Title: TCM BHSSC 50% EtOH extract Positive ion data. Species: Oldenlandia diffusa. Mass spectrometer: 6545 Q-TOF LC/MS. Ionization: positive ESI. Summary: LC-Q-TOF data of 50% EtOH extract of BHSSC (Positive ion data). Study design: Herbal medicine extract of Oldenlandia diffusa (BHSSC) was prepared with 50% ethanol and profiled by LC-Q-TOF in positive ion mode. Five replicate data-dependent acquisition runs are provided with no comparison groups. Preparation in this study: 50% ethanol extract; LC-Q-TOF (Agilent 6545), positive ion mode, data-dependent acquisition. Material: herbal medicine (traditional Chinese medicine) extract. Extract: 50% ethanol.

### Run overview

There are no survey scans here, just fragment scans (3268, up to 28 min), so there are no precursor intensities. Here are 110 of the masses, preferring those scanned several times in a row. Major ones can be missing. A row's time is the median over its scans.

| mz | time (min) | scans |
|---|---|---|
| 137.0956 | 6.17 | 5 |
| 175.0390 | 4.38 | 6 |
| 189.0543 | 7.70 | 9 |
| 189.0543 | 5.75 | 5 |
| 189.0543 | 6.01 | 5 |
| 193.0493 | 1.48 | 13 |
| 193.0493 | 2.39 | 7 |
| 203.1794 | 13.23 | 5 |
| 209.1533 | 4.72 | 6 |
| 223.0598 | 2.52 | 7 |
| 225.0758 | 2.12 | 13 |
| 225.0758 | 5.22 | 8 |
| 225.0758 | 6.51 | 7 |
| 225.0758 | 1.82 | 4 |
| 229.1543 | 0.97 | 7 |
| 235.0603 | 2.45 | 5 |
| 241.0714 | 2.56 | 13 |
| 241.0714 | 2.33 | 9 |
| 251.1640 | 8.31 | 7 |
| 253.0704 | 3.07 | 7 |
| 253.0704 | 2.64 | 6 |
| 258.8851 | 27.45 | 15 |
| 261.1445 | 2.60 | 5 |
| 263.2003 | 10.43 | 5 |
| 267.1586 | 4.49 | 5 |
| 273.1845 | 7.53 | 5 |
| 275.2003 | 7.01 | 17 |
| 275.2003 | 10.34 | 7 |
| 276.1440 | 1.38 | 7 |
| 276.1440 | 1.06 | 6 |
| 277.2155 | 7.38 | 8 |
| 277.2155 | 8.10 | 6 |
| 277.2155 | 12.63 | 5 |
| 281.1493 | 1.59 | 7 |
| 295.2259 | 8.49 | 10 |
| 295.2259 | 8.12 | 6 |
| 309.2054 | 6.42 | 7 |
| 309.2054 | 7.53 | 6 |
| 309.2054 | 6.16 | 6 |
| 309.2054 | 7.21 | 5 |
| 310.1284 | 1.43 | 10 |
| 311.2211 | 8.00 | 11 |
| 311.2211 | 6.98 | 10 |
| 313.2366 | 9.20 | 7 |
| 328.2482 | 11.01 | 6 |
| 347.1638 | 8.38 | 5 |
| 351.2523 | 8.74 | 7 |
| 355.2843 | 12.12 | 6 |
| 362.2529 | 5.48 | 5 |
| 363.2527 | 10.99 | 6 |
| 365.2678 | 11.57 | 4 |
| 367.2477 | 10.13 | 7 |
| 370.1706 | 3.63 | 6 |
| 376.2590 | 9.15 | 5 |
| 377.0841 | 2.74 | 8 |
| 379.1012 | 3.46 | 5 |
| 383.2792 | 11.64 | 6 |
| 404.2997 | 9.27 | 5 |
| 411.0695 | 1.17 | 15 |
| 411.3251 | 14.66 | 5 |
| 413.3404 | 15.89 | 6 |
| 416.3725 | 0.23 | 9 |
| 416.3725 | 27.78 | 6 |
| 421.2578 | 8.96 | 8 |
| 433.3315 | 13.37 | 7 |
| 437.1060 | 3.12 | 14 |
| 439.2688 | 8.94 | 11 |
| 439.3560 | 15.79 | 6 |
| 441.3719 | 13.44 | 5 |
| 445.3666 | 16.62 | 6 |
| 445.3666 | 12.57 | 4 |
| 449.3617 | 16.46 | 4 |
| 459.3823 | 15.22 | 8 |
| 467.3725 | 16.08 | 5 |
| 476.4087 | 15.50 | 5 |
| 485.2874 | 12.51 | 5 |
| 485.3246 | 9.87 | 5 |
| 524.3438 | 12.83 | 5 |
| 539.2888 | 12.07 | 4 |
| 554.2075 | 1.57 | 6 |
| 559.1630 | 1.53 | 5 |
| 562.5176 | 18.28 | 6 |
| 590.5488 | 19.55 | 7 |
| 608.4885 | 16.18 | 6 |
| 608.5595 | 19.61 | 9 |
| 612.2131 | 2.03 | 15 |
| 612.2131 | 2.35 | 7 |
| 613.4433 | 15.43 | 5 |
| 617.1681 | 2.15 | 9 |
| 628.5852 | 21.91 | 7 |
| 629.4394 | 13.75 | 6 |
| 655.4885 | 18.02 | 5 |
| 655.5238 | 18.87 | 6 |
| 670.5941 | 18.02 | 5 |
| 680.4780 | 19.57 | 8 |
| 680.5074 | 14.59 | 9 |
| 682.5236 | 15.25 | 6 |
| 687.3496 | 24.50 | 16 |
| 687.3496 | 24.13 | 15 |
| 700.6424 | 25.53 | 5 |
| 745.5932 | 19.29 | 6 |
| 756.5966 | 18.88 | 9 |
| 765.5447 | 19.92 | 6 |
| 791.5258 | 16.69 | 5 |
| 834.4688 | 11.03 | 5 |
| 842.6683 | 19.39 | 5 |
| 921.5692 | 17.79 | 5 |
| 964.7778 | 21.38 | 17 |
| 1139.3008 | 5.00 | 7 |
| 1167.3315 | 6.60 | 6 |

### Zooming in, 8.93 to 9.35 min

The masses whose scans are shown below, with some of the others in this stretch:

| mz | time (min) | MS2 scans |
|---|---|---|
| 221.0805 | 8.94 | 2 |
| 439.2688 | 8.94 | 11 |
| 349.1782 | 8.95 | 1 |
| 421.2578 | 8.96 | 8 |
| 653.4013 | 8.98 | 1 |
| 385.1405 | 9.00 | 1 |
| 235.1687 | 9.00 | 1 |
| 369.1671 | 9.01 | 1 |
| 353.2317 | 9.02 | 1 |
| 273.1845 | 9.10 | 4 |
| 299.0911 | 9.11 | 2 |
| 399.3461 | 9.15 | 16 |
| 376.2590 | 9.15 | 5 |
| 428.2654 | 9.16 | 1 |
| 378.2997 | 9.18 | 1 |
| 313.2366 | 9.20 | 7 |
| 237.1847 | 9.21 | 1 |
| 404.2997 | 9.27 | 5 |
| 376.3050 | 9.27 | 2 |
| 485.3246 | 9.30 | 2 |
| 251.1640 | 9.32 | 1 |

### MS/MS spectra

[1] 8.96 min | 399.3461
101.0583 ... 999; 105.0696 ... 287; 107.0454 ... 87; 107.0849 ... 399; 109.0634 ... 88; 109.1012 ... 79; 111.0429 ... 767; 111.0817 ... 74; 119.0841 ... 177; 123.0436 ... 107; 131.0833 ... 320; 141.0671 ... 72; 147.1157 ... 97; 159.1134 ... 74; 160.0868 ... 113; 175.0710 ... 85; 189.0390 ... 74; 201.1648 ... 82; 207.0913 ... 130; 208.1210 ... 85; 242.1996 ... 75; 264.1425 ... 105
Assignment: C24H47O4+; most likely C24H46O4 as [M+H]+. No structure assigned. Confidence 0.80. Likely class: Fatty Acyls.
Peak assignments: 147.1157: C11H15+; 123.0436: C7H7O2+; 119.0841: C9H11+; 111.0429: C6H7O2+; 109.1012: C8H13+; 109.0634: C7H9O+; 107.0849: C8H11+; 105.0696: C8H9+; 101.0583: C5H9O2+
Possible structures for C24H46O4 [M+H]+ (probability): bis(7-methyloctyl) hexanedioate, CC(C)CCCCCCOC(=O)CCCCC(=O)OCCCCCCC(C)C (9%); 6-octadecoxy-6-oxohexanoic acid, CCCCCCCCCCCCCCCCCCOC(=O)CCCCC(=O)O (4%); none of these (87%)

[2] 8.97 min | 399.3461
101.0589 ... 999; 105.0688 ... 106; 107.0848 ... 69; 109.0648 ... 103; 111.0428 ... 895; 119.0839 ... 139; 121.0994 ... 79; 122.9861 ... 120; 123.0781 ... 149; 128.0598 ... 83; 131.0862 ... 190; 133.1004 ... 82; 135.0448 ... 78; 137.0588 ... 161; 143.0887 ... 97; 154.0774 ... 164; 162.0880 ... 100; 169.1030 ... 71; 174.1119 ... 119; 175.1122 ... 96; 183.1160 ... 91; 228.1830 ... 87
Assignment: C24H47O4+; most likely C24H46O4 as [M+H]+. No structure assigned. Confidence 0.79. Likely class: Fatty Acyls.
Peak assignments: 137.0588: C8H9O2+; 111.0428: C6H7O2+; 109.0648: C7H9O+; 107.0848: C8H11+; 105.0688: C8H9+; 101.0589: C5H9O2+

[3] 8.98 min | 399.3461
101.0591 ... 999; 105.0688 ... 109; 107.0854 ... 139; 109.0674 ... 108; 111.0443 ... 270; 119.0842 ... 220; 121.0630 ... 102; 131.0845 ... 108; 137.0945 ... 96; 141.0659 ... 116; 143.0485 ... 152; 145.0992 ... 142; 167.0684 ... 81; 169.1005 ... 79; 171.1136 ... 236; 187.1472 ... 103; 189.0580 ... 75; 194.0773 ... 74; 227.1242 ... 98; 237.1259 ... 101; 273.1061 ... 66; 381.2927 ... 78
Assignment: Ion formula C24H47O4+; adduct and structure open. Confidence 0.91. Likely class: Fatty Acyls.
Peak assignments: 187.1472: C14H19+; 137.0945: C9H13O+; 131.0845: C10H11+; 119.0842: C9H11+; 111.0443: C6H7O2+; 107.0854: C8H11+; 105.0688: C8H9+; 101.0591: C5H9O2+

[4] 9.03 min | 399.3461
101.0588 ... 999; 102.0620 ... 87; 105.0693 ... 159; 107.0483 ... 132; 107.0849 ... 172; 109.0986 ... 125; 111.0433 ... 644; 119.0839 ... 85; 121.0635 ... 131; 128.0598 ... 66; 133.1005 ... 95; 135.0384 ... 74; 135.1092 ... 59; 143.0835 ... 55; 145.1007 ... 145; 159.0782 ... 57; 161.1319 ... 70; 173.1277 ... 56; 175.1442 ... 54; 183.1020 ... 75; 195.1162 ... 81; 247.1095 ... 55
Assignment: C24H47O4+; most likely C24H46O4 as [M+H]+. No structure assigned. Confidence 0.81. Likely class: Fatty Acyls.
Peak assignments: 161.1319: C12H17+; 145.1007: C11H13+; 121.0635: C8H9O+; 111.0433: C6H7O2+; 107.0849: C8H11+; 107.0483: C7H7O+; 105.0693: C8H9+; 101.0588: C5H9O2+

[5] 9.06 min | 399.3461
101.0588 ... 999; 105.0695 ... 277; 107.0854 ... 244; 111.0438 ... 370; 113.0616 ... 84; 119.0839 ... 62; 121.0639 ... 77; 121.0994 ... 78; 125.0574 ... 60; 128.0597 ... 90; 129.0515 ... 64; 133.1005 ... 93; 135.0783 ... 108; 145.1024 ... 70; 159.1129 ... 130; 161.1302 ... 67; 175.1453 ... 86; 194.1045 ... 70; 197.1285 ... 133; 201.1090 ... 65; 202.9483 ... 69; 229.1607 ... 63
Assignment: C24H47O4+; most likely C24H46O4 as [M+H]+. No structure assigned. Confidence 0.79. Likely class: Fatty Acyls.
Peak assignments: 121.0639: C8H9O+; 111.0438: C6H7O2+; 107.0854: C8H11+; 105.0695: C8H9+; 101.0588: C5H9O2+

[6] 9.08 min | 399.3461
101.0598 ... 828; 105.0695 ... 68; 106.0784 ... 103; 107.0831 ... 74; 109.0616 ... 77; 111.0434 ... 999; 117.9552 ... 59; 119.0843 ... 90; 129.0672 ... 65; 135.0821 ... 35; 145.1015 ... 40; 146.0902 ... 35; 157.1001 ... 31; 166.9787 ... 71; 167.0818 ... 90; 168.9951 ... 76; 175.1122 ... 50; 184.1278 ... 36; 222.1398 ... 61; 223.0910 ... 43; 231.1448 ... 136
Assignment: C24H47O4+; most likely C24H46O4 as [M+H]+. No structure assigned. Confidence 0.80. Likely class: Fatty Acyls.
Peak assignments: 119.0843: C9H11+; 111.0434: C6H7O2+; 105.0695: C8H9+; 101.0598: C5H9O2+
Possible structures for C24H46O4 [M+H]+ (probability): bis(7-methyloctyl) hexanedioate, CC(C)CCCCCCOC(=O)CCCCC(=O)OCCCCCCC(C)C (18%); dinonyl hexanedioate, CCCCCCCCCOC(=O)CCCCC(=O)OCCCCCCCCC (6%); 6-octadecoxy-6-oxohexanoic acid, CCCCCCCCCCCCCCCCCCOC(=O)CCCCC(=O)O (5%); dinonan-5-yl hexanedioate, CCCCC(CCCC)OC(=O)CCCCC(=O)OC(CCCC)CCCC (4%); 6-O-decyl 1-O-octyl hexanedioate, CCCCCCCCCCOC(=O)CCCCC(=O)OCCCCCCCC (4%); none of these (63%)

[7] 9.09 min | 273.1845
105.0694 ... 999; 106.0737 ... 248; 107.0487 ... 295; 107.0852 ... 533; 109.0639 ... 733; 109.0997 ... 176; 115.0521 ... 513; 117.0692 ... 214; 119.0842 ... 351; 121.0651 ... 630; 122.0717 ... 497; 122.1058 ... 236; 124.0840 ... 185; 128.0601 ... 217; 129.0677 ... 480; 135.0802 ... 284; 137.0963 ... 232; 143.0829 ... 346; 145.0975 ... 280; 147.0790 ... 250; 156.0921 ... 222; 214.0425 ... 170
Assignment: Ion formula C18H25O2+; adduct and structure open. Confidence 0.95.
Peak assignments: 156.0921: C12H12+•; 147.0790: C10H11O+; 137.0963: C9H13O+; 135.0802: C9H11O+; 122.0717: C8H10O+•; 121.0651: C8H9O+; 119.0842: C9H11+; 117.0692: C9H9+; 109.0997: C8H13+; 109.0639: C7H9O+; 107.0852: C8H11+; 107.0487: C7H7O+; 105.0694: C8H9+

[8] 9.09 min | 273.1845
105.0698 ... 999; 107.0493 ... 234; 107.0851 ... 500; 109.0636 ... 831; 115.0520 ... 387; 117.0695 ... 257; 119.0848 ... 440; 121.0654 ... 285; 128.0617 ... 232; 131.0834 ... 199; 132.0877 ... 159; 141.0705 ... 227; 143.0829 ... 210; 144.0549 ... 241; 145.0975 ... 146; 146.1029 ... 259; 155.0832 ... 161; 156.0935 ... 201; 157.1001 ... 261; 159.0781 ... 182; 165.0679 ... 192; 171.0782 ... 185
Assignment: Tentative composition C18H25O2+. A better scan would help confirm this. Confidence 0.78.
Peak assignments: 157.1001: C12H13+; 156.0935: C12H12+•; 128.0617: C10H8+•; 119.0848: C9H11+; 117.0695: C9H9+; 109.0636: C7H9O+; 107.0851: C8H11+; 107.0493: C7H7O+; 105.0698: C8H9+

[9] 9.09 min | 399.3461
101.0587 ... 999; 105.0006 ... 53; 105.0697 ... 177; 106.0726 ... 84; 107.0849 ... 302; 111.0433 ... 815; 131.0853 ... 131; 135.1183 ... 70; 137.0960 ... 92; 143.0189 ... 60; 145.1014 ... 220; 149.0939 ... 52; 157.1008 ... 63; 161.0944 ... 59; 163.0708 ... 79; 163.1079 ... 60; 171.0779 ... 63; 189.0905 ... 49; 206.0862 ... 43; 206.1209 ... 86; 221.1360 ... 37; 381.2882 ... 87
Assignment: C24H47O4+; most likely C24H46O4 as [M+H]+. No structure assigned. Confidence 0.80. Likely class: Fatty Acyls.
Peak assignments: 161.0944: C11H13O+; 157.1008: C12H13+; 145.1014: C11H13+; 137.0960: C9H13O+; 131.0853: C10H11+; 111.0433: C6H7O2+; 107.0849: C8H11+; 105.0697: C8H9+; 101.0587: C5H9O2+
Possible structures for C24H46O4 [M+H]+ (probability): bis(7-methyloctyl) hexanedioate, CC(C)CCCCCCOC(=O)CCCCC(=O)OCCCCCCC(C)C (13%); 6-octadecoxy-6-oxohexanoic acid, CCCCCCCCCCCCCCCCCCOC(=O)CCCCC(=O)O (5%); dinonyl hexanedioate, CCCCCCCCCOC(=O)CCCCC(=O)OCCCCCCCCC (4%); none of these (78%)

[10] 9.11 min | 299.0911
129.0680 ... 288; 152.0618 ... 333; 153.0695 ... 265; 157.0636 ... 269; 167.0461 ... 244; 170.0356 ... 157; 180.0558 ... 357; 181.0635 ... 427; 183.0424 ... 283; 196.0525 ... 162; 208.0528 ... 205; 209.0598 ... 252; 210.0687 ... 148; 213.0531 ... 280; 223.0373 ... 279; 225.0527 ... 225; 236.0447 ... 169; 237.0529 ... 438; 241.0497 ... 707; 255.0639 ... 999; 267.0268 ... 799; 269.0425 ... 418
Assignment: C17H15O5+; most likely C17H14O5 as [M+H]+. No structure assigned. Confidence 0.96.
Peak assignments: 269.0425: C15H9O5+ (C2H6 lost); 255.0639: C15H11O4+ (C2H4O lost); 237.0529: C15H9O3+ (C2H6O2 lost); 236.0447: C15H8O3+•; 225.0527: C14H9O3+ (C3H6O2 lost); 213.0531: C13H9O3+ (C4H6O2 lost); 183.0424: C12H7O2+; 181.0635: C13H9O+; 180.0558: C13H8O+•; 170.0356: C11H6O2+•; 157.0636: C11H9O+; 153.0695: C12H9+; 152.0618: C12H8+•

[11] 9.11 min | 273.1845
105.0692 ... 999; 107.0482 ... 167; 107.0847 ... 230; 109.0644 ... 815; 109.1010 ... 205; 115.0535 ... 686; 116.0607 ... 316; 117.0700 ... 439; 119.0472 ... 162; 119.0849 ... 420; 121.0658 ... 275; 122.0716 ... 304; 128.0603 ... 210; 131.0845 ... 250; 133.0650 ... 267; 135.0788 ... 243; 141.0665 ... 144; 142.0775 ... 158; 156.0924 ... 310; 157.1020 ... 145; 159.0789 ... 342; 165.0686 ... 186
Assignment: Ion formula C18H25O2+; adduct and structure open. Confidence 0.95.
Peak assignments: 159.0789: C11H11O+; 156.0924: C12H12+•; 142.0775: C11H10+•; 135.0788: C9H11O+; 133.0650: C9H9O+; 131.0845: C10H11+; 122.0716: C8H10O+•; 119.0849: C9H11+; 117.0700: C9H9+; 116.0607: C9H8+•; 115.0535: C9H7+; 109.1010: C8H13+; 109.0644: C7H9O+; 107.0847: C8H11+; 107.0482: C7H7O+; 105.0692: C8H9+

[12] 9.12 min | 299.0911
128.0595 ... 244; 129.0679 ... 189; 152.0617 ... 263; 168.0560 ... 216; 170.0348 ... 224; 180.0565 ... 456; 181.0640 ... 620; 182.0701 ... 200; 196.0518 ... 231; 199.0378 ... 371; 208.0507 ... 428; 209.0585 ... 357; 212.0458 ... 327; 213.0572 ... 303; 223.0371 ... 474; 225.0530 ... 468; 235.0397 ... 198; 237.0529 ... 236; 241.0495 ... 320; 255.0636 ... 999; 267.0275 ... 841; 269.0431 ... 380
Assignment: C17H15O5+; most likely C17H14O5 as [M+H]+. No structure assigned. Confidence 0.95.
Peak assignments: 269.0431: C15H9O5+ (C2H6 lost); 255.0636: C15H11O4+ (C2H4O lost); 237.0529: C15H9O3+ (C2H6O2 lost); 225.0530: C14H9O3+ (C3H6O2 lost); 212.0458: C13H8O3+•; 209.0585: C14H9O2+ (C3H6O3 lost); 208.0507: C14H8O2+•; 199.0378: C12H7O3+; 196.0518: C13H8O2+•; 181.0640: C13H9O+; 180.0565: C13H8O+•; 170.0348: C11H6O2+•; 168.0560: C12H8O+•; 152.0617: C12H8+•

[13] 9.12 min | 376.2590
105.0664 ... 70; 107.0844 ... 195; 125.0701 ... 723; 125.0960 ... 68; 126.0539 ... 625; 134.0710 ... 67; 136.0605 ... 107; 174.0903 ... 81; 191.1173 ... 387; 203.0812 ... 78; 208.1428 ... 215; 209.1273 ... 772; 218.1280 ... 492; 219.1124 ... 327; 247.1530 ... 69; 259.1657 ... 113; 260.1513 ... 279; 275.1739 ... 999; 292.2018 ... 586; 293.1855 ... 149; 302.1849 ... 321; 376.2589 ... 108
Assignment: [M+H]+ of C21H33N3O3; best candidate, uncertain: CC(C)(C)C(=O)Nc1cc(NC(=O)C(C)(C)C)cc(NC(=O)C(C)(C)C)c1. Confidence 0.67. Likely class: Benzene and substituted derivatives.
Peak assignments: 376.2589: C21H34N3O3+ (precursor); 302.1849: C17H24N3O2+ (C4H10O lost); 293.1855: C16H25N2O3+ (C5H9N lost); 292.2018: C18H28O3+•; 275.1739: C16H23N2O2+; 260.1513: C15H20N2O2+•; 259.1657: C15H21N3O+•; 219.1124: C12H15N2O2+; 218.1280: C12H16N3O+; 209.1273: C11H17N2O2+; 208.1428: C11H18N3O+; 203.0812: C11H11N2O2+; 191.1173: C11H15N2O+; 174.0903: C11H12NO+; 134.0710: C7H8N3+; 126.0539: C6H8NO2+; 125.0960: C8H13O+; 125.0701: C6H9N2O+; 107.0844: C8H11+
Possible structures for C21H33N3O3 [M+H]+ (probability): CC(C)(C)C(=O)Nc1cc(NC(=O)C(C)(C)C)cc(NC(=O)C(C)(C)C)c1 (67%); none of these (33%)

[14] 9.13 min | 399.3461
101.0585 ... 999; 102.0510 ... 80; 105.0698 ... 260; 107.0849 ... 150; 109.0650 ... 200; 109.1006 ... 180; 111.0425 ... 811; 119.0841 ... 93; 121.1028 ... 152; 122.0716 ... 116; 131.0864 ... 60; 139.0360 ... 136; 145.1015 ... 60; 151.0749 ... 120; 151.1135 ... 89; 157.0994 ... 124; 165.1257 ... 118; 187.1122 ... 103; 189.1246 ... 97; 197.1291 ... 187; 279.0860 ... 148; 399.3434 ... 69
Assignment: C24H47O4+; most likely C24H46O4 as [M+H]+. No structure assigned. Confidence 0.74. Likely class: Fatty Acyls.
Peak assignments: 399.3434: C24H47O4+ (precursor); 165.1257: C11H17O+; 157.0994: C12H13+; 151.0749: C9H11O2+; 122.0716: C8H10O+•; 119.0841: C9H11+; 111.0425: C6H7O2+; 109.1006: C8H13+; 109.0650: C7H9O+; 107.0849: C8H11+; 105.0698: C8H9+; 101.0585: C5H9O2+

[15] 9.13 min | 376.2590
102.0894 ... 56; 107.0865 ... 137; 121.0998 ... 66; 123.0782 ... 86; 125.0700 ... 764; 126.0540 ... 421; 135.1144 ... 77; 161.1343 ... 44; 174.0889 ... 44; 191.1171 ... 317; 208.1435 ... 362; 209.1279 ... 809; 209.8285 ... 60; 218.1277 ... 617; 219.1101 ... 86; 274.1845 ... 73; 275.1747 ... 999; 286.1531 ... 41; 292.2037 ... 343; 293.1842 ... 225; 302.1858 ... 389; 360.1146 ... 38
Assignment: [M+H]+ of C21H33N3O3; best candidate, uncertain: CC(C)(C)C(=O)Nc1cc(NC(=O)C(C)(C)C)cc(NC(=O)C(C)(C)C)c1. Confidence 0.68.
Peak assignments: 293.1842: C16H25N2O3+ (C5H9N lost); 275.1747: C16H23N2O2+; 218.1277: C12H16N3O+; 209.1279: C11H17N2O2+; 208.1435: C11H18N3O+; 191.1171: C11H15N2O+; 126.0540: C6H8NO2+; 125.0700: C6H9N2O+
Possible structures for C21H33N3O3 [M+H]+ (probability): CC(C)(C)C(=O)Nc1cc(NC(=O)C(C)(C)C)cc(NC(=O)C(C)(C)C)c1 (68%); none of these (32%)

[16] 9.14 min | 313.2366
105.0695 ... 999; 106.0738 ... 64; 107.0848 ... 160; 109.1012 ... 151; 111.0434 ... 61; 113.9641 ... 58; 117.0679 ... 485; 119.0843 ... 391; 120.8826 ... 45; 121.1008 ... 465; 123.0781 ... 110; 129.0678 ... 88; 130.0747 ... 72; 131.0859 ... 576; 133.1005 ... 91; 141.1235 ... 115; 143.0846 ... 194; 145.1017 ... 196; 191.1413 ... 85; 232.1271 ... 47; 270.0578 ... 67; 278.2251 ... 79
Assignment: C18H33O4+; most likely C18H32O4 as [M+H]+. No structure assigned. Confidence 0.73.
Peak assignments: 143.0846: C11H11+; 131.0859: C10H11+; 119.0843: C9H11+; 111.0434: C6H7O2+; 109.1012: C8H13+; 107.0848: C8H11+; 105.0695: C8H9+

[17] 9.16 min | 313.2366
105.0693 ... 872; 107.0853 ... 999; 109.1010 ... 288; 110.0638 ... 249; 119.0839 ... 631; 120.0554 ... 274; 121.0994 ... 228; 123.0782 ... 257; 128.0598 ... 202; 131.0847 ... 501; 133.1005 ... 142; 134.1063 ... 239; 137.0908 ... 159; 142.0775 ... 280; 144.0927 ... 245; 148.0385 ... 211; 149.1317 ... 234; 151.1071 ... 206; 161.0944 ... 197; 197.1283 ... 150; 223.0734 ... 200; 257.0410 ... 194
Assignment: Ion formula C18H33O4+; adduct and structure open. Confidence 0.91.
Peak assignments: 161.0944: C11H13O+; 149.1317: C11H17+; 144.0927: C11H12+•; 142.0775: C11H10+•; 131.0847: C10H11+; 120.0554: C8H8O+•; 109.1010: C8H13+; 107.0853: C8H11+; 105.0693: C8H9+

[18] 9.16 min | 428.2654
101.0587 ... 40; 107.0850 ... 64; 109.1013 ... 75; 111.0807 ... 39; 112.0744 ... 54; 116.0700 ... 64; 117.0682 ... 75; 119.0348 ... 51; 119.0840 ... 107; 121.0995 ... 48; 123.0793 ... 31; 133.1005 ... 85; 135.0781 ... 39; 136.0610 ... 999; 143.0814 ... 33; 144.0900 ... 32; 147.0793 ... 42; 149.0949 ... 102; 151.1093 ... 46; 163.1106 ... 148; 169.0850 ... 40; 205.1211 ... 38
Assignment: By mass alone: 163.1106 C11H15O+, 136.0610 C5H6N5+, 119.0348 C5H3N4+, 116.0700 C5H10NO2+, 107.0850 C8H11+. No confident formula. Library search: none.

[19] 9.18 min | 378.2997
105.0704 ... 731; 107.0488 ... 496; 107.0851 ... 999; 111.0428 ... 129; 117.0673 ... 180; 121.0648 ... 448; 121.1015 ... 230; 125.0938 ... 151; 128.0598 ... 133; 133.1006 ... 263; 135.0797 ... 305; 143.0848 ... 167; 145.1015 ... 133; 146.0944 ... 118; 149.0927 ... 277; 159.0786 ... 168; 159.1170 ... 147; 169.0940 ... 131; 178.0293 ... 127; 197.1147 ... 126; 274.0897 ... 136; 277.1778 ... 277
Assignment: Ion formula C23H40NO3+; adduct and structure open. Confidence 0.97.
Peak assignments: 277.1778: C17H25O3+; 159.1170: C12H15+; 143.0848: C11H11+; 135.0797: C9H11O+; 121.0648: C8H9O+; 111.0428: C6H7O2+; 107.0851: C8H11+; 107.0488: C7H7O+

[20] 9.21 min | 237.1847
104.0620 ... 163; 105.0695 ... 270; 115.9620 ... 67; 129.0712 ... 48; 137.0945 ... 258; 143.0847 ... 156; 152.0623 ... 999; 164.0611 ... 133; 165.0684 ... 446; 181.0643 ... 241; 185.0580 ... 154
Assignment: By mass alone: 105.0695 C8H9+. No confident formula. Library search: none.

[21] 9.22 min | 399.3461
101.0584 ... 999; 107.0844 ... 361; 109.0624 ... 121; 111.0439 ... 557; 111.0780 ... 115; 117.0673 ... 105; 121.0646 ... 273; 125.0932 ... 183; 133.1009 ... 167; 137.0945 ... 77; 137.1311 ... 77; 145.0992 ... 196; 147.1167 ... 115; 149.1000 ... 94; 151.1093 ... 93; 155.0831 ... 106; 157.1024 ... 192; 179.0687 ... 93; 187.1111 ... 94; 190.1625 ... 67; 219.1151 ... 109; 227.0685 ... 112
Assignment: Ion formula C24H47O4+; adduct and structure open. Confidence 0.97. Likely class: Fatty Acyls.
Peak assignments: 147.1167: C11H15+; 137.1311: C10H17+; 137.0945: C9H13O+; 121.0646: C8H9O+; 111.0439: C6H7O2+; 107.0844: C8H11+; 101.0584: C5H9O2+
Possible structures for C24H46O4 [M+H]+ (probability): Dilauroyl peroxide, CCCCCCCCCCCC(=O)OOC(=O)CCCCCCCCCCC (11%); bis(7-methyloctyl) hexanedioate, CC(C)CCCCCCOC(=O)CCCCC(=O)OCCCCCCC(C)C (6%); 6-octadecoxy-6-oxohexanoic acid, CCCCCCCCCCCCCCCCCCOC(=O)CCCCC(=O)O (4%); none of these (79%)

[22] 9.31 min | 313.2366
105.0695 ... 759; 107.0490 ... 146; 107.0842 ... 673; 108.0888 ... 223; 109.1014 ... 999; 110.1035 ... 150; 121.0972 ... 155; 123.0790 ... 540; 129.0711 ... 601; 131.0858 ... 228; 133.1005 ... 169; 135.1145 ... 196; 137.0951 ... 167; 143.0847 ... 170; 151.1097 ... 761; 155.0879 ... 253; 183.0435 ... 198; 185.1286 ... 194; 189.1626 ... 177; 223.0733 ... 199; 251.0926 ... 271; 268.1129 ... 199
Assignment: Ion formula C18H33O4+; adduct and structure open. Confidence 0.96.
Peak assignments: 143.0847: C11H11+; 137.0951: C9H13O+; 131.0858: C10H11+; 123.0790: C8H11O+; 109.1014: C8H13+; 107.0842: C8H11+; 107.0490: C7H7O+; 105.0695: C8H9+

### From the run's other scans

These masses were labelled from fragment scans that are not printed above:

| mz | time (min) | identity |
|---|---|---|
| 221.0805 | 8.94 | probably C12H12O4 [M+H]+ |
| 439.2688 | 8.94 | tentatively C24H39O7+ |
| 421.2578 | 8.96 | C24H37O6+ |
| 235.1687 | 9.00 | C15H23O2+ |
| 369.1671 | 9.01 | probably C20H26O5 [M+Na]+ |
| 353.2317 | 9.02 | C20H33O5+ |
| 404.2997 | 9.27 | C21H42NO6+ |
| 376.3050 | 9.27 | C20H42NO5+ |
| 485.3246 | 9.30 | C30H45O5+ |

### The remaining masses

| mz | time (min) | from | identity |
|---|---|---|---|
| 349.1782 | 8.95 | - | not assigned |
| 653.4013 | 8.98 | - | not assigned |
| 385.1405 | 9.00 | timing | probably [M+K]+ of the molecule that gives 369.1671 (C20H26O5) |
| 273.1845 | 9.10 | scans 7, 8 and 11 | C18H25O2+ |
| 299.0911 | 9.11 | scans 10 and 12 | probably C17H14O5 [M+H]+ |
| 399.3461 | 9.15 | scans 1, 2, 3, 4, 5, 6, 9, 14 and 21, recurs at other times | probably C24H46O4 [M+H]+ (perhaps background, or a peak's tail) |
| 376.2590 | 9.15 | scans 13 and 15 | tentatively CC(C)(C)C(=O)Nc1cc(NC(=O)C(C)(C)C)cc(NC(=O)C(C)(C)C)c1, C21H33N3O3 [M+H]+, usually a lab contaminant |
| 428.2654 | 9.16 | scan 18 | not assigned |
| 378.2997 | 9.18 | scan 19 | C23H40NO3+ |
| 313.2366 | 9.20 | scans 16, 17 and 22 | probably C18H32O4 [M+H]+ |
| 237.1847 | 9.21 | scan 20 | not assigned |
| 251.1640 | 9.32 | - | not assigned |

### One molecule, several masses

- At 9.01 min, 2 masses probably come from one molecule, C20H26O5: 369.1671 [M+Na]+ and 385.1405 [M+K]+.